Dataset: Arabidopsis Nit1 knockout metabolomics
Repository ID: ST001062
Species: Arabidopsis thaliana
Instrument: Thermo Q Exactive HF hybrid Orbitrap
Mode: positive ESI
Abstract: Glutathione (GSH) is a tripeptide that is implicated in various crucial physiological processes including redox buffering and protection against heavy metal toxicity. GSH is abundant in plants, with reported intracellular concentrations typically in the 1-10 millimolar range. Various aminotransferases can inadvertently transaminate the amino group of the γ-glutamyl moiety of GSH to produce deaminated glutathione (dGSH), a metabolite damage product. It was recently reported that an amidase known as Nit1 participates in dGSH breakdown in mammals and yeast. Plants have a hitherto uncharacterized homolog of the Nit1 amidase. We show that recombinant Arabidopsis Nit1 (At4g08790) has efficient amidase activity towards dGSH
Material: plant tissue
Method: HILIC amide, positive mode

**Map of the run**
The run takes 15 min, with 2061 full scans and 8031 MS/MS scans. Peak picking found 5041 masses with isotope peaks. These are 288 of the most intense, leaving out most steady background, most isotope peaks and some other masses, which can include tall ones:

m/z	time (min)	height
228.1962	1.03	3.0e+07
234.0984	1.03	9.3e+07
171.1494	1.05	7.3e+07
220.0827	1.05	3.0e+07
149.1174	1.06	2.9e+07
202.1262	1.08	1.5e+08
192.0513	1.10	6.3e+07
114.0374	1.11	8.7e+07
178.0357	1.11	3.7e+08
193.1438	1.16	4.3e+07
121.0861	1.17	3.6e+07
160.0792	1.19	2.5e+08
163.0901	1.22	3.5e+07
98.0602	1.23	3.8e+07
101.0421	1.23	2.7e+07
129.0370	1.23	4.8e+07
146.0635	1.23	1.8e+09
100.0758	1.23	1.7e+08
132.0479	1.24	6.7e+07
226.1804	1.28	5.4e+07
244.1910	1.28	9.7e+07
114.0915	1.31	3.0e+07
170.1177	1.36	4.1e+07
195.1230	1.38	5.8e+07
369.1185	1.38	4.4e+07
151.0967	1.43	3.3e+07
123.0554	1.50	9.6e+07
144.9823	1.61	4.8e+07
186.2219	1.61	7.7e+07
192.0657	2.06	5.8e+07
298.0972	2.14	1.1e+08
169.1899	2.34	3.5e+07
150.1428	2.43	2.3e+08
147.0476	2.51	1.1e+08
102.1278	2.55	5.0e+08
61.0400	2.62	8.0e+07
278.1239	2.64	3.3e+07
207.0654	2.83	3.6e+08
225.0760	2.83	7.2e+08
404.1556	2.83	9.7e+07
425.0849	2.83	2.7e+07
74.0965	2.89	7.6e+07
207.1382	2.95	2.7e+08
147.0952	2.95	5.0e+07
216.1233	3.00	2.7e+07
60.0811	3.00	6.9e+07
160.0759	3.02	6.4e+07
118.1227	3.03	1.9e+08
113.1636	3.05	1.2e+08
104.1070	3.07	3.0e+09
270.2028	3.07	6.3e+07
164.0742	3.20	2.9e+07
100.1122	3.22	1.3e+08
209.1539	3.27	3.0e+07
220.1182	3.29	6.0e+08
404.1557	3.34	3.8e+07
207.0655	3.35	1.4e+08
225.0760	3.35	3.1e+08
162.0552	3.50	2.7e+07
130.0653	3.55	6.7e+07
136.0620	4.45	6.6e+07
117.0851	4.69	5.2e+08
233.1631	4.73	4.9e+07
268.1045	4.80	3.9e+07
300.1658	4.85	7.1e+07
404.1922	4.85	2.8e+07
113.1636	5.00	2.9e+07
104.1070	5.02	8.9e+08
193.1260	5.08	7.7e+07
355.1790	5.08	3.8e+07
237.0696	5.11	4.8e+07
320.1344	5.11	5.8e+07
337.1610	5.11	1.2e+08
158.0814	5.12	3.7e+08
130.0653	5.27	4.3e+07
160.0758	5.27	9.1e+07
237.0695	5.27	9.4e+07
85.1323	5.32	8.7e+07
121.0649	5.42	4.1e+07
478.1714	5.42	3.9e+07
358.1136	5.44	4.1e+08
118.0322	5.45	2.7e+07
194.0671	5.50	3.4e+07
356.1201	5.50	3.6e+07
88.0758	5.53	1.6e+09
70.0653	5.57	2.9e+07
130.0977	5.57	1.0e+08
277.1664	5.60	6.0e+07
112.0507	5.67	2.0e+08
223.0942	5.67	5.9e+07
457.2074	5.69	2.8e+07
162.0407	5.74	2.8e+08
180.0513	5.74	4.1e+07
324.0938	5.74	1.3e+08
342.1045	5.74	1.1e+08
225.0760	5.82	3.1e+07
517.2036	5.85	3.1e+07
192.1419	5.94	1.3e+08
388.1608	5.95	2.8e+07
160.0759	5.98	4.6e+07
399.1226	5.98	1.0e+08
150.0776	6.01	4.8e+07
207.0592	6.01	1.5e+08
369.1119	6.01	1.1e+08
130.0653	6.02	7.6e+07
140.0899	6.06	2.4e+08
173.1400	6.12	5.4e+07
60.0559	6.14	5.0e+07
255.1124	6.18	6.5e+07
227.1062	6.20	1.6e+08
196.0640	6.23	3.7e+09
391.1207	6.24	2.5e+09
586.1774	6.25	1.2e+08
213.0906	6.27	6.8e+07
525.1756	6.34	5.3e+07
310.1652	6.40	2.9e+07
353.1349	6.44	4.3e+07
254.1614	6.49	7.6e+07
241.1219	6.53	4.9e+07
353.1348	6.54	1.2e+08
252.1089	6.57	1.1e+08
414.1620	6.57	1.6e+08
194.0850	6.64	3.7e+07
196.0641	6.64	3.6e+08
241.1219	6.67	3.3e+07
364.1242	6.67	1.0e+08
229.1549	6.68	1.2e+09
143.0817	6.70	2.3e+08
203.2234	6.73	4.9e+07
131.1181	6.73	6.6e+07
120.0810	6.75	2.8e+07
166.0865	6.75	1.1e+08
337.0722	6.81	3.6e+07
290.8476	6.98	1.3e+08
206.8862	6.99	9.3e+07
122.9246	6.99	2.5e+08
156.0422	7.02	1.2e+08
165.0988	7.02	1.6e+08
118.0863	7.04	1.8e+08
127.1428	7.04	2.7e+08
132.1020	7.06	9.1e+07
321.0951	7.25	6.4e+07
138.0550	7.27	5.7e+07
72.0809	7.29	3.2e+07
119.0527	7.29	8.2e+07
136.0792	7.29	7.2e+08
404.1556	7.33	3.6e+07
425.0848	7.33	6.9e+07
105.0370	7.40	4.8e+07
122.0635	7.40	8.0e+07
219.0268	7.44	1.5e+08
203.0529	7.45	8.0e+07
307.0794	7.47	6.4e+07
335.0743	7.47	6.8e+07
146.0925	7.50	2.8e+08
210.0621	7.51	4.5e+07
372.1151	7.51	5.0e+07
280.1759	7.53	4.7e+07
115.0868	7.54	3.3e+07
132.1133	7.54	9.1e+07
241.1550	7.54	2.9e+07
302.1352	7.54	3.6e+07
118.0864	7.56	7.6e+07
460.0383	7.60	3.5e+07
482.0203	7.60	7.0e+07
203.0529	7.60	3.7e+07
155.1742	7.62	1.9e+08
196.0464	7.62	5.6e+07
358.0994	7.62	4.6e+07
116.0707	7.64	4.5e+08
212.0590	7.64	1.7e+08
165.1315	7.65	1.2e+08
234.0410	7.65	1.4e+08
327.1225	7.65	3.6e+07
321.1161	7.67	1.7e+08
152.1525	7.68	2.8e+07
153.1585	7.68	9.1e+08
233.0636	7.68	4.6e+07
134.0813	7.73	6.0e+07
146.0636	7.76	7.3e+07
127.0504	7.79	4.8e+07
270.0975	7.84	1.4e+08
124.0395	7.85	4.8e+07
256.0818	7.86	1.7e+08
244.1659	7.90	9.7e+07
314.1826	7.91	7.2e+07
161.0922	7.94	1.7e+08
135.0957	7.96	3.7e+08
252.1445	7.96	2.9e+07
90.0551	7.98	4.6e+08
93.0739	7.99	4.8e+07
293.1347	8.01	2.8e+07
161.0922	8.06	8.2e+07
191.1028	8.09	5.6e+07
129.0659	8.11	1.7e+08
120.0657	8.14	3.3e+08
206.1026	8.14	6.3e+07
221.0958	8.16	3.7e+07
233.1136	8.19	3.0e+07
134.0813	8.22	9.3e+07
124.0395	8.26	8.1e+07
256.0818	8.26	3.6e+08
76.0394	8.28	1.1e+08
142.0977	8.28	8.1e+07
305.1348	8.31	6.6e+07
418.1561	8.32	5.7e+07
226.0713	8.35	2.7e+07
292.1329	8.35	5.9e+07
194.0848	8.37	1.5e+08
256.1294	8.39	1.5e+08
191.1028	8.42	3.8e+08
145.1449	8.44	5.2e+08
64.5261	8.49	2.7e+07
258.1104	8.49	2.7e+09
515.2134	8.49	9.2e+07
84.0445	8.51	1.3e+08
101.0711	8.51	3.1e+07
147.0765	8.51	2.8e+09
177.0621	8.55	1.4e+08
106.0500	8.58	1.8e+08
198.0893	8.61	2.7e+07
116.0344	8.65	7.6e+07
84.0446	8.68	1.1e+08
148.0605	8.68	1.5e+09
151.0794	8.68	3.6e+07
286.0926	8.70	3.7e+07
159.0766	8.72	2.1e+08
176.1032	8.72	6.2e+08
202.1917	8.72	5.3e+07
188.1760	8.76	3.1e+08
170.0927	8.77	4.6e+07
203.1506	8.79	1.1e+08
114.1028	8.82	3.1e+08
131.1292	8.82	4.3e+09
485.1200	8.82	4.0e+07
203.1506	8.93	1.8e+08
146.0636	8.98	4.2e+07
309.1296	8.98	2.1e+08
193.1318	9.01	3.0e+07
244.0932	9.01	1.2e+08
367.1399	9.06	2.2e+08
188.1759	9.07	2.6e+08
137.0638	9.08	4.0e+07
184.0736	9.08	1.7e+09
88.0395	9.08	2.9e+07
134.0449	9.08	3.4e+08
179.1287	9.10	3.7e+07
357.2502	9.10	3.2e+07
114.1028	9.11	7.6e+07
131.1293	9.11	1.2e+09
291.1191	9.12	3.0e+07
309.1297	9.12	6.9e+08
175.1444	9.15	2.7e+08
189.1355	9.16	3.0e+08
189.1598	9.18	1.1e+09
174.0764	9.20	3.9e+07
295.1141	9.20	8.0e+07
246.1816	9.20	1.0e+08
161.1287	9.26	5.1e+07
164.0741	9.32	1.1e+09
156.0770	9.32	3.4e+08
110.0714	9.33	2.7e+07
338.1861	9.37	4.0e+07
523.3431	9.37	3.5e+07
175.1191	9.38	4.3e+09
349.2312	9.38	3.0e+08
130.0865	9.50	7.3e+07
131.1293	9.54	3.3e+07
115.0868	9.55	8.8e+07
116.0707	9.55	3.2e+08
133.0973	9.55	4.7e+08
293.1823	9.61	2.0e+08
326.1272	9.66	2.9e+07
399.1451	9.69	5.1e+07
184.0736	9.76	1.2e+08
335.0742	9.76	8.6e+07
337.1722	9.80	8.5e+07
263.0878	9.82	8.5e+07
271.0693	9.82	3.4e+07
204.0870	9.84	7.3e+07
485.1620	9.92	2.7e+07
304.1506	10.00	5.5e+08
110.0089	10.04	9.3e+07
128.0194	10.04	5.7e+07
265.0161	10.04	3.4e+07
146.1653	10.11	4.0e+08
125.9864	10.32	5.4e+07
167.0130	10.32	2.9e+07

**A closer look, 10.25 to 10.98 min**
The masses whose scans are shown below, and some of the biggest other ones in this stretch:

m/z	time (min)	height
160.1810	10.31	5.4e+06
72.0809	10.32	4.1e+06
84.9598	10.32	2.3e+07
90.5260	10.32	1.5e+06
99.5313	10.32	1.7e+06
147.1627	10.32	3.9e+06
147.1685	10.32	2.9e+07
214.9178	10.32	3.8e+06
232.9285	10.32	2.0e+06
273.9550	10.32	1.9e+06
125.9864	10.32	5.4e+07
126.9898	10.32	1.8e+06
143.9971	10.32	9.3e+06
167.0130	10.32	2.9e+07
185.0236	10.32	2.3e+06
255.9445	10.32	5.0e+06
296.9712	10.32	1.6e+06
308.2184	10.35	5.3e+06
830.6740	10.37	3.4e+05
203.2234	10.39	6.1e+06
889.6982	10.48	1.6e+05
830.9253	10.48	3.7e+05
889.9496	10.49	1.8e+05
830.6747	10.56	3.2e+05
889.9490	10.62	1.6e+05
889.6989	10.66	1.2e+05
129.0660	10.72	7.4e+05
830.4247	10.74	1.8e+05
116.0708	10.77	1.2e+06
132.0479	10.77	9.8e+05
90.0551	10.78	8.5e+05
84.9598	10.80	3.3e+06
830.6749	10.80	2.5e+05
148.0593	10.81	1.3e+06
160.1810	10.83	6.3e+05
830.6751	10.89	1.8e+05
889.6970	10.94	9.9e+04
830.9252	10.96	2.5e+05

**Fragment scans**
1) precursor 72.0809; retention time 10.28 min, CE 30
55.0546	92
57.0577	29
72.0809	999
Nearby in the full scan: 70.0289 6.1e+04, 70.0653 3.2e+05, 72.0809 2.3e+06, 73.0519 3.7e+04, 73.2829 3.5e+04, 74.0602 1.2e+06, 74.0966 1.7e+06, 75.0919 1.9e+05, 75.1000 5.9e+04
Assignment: Losses from the precursor: NH3 to 55.0546. The ion is C4H10N+. May be an in-source fragment. (p = 1.00)

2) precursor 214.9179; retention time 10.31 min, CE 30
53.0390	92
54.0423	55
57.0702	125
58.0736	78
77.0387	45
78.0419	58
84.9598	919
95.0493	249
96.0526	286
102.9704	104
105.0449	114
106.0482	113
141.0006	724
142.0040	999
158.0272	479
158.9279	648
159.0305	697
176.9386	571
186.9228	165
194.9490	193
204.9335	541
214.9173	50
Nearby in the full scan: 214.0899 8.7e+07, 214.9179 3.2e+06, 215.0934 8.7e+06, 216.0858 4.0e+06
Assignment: Reads as inorganic or metal-containing ion. This scan alone may not settle the call. (p = 0.78) The spectrum may be mixed.

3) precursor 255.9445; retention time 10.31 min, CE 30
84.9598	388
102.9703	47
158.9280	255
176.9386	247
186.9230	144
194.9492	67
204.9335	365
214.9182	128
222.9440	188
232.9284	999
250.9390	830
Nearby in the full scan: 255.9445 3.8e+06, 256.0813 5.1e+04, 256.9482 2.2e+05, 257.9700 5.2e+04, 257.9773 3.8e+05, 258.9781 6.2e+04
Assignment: Reads as inorganic or metal-containing ion. (p = 0.80)

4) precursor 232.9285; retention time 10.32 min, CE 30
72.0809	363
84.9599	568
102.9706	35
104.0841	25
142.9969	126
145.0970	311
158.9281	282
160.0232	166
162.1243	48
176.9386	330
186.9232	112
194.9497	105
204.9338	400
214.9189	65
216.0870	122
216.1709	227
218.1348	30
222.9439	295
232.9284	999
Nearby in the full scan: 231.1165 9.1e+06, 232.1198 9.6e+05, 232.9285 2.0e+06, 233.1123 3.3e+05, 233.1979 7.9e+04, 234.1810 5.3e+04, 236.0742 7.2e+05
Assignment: Reads as inorganic or metal-containing ion. This scan alone may not settle the call. (p = 0.78)

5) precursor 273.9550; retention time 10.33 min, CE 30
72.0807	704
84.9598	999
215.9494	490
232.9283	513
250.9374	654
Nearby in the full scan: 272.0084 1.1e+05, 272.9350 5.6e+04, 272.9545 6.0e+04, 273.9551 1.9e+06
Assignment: Reads as inorganic or metal-containing ion. (p = 0.80)

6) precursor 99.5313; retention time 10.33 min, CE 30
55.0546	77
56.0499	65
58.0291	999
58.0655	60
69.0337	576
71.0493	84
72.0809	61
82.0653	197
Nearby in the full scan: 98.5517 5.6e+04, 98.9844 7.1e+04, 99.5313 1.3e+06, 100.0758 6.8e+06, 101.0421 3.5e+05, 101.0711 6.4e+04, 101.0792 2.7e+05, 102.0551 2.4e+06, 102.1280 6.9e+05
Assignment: No confident match or formula.

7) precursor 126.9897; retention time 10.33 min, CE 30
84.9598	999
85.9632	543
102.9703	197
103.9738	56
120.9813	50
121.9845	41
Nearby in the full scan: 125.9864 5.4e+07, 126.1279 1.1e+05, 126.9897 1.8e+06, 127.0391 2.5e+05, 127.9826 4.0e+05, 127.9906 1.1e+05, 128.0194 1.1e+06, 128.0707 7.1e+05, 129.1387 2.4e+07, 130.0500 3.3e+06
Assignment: Reads as inorganic or metal-containing ion. (p = 0.80)

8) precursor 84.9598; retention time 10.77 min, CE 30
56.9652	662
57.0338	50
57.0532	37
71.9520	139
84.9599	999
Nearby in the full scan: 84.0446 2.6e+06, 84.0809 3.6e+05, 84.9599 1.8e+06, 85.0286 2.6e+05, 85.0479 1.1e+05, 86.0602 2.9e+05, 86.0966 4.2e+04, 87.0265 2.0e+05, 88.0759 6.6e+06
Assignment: Reads as inorganic or metal-containing ion. This scan alone may not settle the call. (p = 0.78)

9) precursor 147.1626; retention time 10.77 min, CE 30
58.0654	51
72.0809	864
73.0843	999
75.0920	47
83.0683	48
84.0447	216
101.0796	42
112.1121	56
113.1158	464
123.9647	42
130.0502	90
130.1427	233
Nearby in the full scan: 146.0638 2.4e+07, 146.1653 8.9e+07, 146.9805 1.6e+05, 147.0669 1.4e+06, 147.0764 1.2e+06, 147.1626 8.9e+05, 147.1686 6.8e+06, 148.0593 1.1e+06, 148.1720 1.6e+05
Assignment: Fragments with one fitting formula: 58.0654 C3H8N+. The spectrum may be mixed.

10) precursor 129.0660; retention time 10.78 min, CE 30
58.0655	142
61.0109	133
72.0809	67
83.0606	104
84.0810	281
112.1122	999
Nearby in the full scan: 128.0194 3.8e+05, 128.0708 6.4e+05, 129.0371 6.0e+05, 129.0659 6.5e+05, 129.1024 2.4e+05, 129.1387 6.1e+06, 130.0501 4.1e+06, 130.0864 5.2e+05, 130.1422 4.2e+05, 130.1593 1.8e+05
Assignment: Likely formula C5H8N2O2 ([M+H]+, ion C5H9N2O2+). Some main peaks are unassigned, so the spectrum may be mixed. The spectrum may be mixed.

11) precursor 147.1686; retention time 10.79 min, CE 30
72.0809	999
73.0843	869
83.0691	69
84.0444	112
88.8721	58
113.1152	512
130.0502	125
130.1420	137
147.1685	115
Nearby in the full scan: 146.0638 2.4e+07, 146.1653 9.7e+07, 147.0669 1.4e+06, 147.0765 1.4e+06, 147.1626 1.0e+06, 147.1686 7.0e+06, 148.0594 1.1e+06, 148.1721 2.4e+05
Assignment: Losses from the precursor: NH3 to 130.1420. The ion is C7H20N3+. The selected precursor is its M+1 isotope peak.

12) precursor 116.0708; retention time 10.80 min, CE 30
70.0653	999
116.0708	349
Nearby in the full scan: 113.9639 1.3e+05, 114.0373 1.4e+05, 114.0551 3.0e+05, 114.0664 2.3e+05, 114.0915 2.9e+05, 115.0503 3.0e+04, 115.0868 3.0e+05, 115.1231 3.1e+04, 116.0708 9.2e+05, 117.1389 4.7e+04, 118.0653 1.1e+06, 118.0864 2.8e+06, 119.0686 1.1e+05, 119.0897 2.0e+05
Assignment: Losses from the precursor: CH2O2 to 70.0653. Likely formula C5H9NO2 ([M+H]+, ion C5H10NO2+). (p = 0.73). Likely class: Carboxylic acids and derivatives. This scan alone may not settle the call.
Ranked candidates for C5H9NO2 [M+H]+:
  Proline, O=C(O)C1CCCN1: 32%
  none of these: 68%

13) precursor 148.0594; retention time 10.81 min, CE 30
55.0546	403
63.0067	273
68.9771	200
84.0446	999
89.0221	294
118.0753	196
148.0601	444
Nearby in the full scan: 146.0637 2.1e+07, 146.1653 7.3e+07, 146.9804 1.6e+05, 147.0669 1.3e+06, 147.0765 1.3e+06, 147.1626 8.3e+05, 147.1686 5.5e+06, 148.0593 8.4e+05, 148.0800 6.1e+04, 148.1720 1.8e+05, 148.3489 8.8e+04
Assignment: Fragments with one fitting formula: 84.0446 C4H6NO+.

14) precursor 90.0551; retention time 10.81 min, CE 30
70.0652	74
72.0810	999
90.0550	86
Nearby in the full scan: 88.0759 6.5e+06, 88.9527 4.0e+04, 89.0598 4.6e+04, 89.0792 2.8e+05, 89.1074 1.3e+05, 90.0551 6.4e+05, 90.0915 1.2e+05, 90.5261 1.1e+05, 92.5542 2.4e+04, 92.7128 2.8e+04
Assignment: The ion is C3H8NO2+. Some main peaks are unassigned, so the spectrum may be mixed.

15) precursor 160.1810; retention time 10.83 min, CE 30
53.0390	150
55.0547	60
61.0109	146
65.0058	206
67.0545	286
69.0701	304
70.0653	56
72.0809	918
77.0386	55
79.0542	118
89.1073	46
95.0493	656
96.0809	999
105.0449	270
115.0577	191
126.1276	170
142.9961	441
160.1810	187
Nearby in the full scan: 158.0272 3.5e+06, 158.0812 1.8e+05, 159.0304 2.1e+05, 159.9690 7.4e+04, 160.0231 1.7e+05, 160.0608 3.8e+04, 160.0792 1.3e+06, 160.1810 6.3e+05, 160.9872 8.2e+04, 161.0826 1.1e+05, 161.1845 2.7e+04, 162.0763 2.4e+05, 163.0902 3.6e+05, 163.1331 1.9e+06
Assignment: Fragment formulas: 72.0809 C4H10N+, 69.0701 C5H9+, 67.0545 C5H7+. The ion is C8H22N3+. Some main peaks are unassigned, so the spectrum may be mixed. The spectrum may be mixed.

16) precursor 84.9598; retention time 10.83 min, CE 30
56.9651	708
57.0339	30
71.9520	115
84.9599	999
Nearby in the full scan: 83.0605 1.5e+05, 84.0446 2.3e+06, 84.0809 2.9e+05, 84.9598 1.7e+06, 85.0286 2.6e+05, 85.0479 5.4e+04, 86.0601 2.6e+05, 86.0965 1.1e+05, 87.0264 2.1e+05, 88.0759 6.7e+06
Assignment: Reads as inorganic or metal-containing ion. (p = 0.80)

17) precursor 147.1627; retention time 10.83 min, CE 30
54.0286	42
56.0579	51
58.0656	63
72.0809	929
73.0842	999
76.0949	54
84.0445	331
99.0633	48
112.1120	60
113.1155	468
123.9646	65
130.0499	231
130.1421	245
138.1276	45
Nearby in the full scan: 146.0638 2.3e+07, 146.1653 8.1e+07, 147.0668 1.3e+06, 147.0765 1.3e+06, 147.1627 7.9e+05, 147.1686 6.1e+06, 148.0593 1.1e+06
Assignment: Fragments with one fitting formula: 58.0656 C3H8N+. The spectrum may be mixed.

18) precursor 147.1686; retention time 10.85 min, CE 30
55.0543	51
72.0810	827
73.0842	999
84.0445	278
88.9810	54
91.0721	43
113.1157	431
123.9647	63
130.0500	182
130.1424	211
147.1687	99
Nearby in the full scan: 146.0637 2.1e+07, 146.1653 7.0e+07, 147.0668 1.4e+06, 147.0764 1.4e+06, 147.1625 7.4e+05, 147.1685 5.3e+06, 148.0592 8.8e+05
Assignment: Losses from the precursor: NH3 to 130.1424. The ion is C7H20N3+. The selected precursor is its M+1 isotope peak.

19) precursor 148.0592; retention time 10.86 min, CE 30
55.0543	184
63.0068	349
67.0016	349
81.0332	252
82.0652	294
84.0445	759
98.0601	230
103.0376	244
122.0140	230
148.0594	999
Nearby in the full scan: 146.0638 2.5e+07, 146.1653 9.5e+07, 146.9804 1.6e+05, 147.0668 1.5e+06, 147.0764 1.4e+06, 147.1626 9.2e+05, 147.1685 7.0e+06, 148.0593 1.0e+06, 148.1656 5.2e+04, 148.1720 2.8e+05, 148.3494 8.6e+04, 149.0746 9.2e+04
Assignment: Losses from the precursor: CH3NO to 103.0376. Fragments with one fitting formula: 98.0601 C5H8NO+, 84.0445 C4H6NO+, 82.0652 C5H8N+, 81.0332 C5H5O+.

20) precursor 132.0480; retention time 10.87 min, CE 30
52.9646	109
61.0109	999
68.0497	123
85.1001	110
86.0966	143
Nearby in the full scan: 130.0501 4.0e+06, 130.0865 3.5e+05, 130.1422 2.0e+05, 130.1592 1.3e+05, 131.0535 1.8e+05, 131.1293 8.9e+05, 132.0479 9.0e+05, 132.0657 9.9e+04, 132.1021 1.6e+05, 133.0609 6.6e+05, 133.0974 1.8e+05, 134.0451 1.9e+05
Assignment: Peaks explained: 68.0497 C4H6N+, 61.0109 C2H5S+. The ion is C5H10NOS+. (p = 1.00)

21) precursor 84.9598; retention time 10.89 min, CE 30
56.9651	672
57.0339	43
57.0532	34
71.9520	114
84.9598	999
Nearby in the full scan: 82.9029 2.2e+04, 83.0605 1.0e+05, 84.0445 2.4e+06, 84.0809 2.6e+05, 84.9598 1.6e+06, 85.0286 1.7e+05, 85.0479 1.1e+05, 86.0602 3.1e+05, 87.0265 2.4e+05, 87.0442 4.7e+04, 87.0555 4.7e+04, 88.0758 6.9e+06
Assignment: Reads as inorganic or metal-containing ion. This scan alone may not settle the call. (p = 0.78)

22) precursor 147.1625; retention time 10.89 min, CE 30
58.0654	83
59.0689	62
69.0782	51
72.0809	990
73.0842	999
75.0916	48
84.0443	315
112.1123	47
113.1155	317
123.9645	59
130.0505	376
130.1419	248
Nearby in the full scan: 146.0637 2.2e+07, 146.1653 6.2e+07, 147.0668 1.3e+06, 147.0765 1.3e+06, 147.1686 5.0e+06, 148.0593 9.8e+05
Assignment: Fragments with one fitting formula: 72.0809 C4H10N+, 58.0654 C3H8N+. The spectrum may be mixed.

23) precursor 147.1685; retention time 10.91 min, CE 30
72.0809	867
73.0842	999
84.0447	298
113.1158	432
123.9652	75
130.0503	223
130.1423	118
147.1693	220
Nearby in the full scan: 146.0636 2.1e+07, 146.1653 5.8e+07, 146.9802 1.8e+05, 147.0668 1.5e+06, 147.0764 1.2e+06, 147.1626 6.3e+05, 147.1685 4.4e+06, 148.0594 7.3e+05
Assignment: Losses from the precursor: NH3 to 130.1423. The ion is C7H20N3+. The selected precursor is its M+1 isotope peak.

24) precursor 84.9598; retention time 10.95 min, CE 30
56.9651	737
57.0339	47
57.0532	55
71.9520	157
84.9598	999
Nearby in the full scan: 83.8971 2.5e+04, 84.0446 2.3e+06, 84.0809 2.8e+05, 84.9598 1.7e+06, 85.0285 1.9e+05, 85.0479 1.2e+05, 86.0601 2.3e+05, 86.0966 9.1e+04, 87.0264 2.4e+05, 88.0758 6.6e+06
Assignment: Reads as inorganic or metal-containing ion. This scan alone may not settle the call. (p = 0.78)

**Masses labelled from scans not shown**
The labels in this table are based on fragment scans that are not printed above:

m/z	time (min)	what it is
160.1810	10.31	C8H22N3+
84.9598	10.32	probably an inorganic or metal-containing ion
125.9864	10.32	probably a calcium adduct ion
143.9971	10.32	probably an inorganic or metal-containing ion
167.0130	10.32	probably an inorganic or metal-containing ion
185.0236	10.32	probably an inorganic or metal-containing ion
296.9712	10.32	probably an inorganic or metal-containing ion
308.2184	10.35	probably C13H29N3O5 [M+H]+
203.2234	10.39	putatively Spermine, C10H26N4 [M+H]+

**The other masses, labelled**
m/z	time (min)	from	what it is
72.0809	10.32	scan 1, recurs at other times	C4H10N+ (perhaps background, or a peak's tail)
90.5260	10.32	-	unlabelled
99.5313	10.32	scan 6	unlabelled
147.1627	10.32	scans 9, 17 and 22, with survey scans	probably an isotope peak of 146.1653
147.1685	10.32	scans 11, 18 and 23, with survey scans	probably an isotope peak of 146.1653
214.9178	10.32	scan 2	probably an inorganic or metal-containing ion
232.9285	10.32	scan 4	probably an inorganic or metal-containing ion
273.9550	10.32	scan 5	probably an inorganic or metal-containing ion
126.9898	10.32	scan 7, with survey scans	probably an isotope peak of 125.9864
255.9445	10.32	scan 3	probably an inorganic or metal-containing ion
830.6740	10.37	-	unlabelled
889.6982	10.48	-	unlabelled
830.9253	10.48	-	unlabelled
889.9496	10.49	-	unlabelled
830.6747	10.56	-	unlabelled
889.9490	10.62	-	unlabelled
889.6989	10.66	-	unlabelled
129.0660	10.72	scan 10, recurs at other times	probably C5H8N2O2 [M+H]+ (the spectrum may be mixed) (perhaps background, or a peak's tail)
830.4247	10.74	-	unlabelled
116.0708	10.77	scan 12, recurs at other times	probably C5H9NO2 [M+H]+ (perhaps background, or a peak's tail)
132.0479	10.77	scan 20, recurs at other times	C5H10NOS+ (perhaps background, or a peak's tail)
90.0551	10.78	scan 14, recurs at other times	probably C3H8NO2+ (the spectrum may be mixed) (perhaps background, or a peak's tail)
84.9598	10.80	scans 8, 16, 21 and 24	probably an inorganic or metal-containing ion
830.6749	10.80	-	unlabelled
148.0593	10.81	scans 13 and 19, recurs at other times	unlabelled (perhaps background, or a peak's tail)
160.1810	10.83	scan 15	probably C8H22N3+ (the spectrum may be mixed)
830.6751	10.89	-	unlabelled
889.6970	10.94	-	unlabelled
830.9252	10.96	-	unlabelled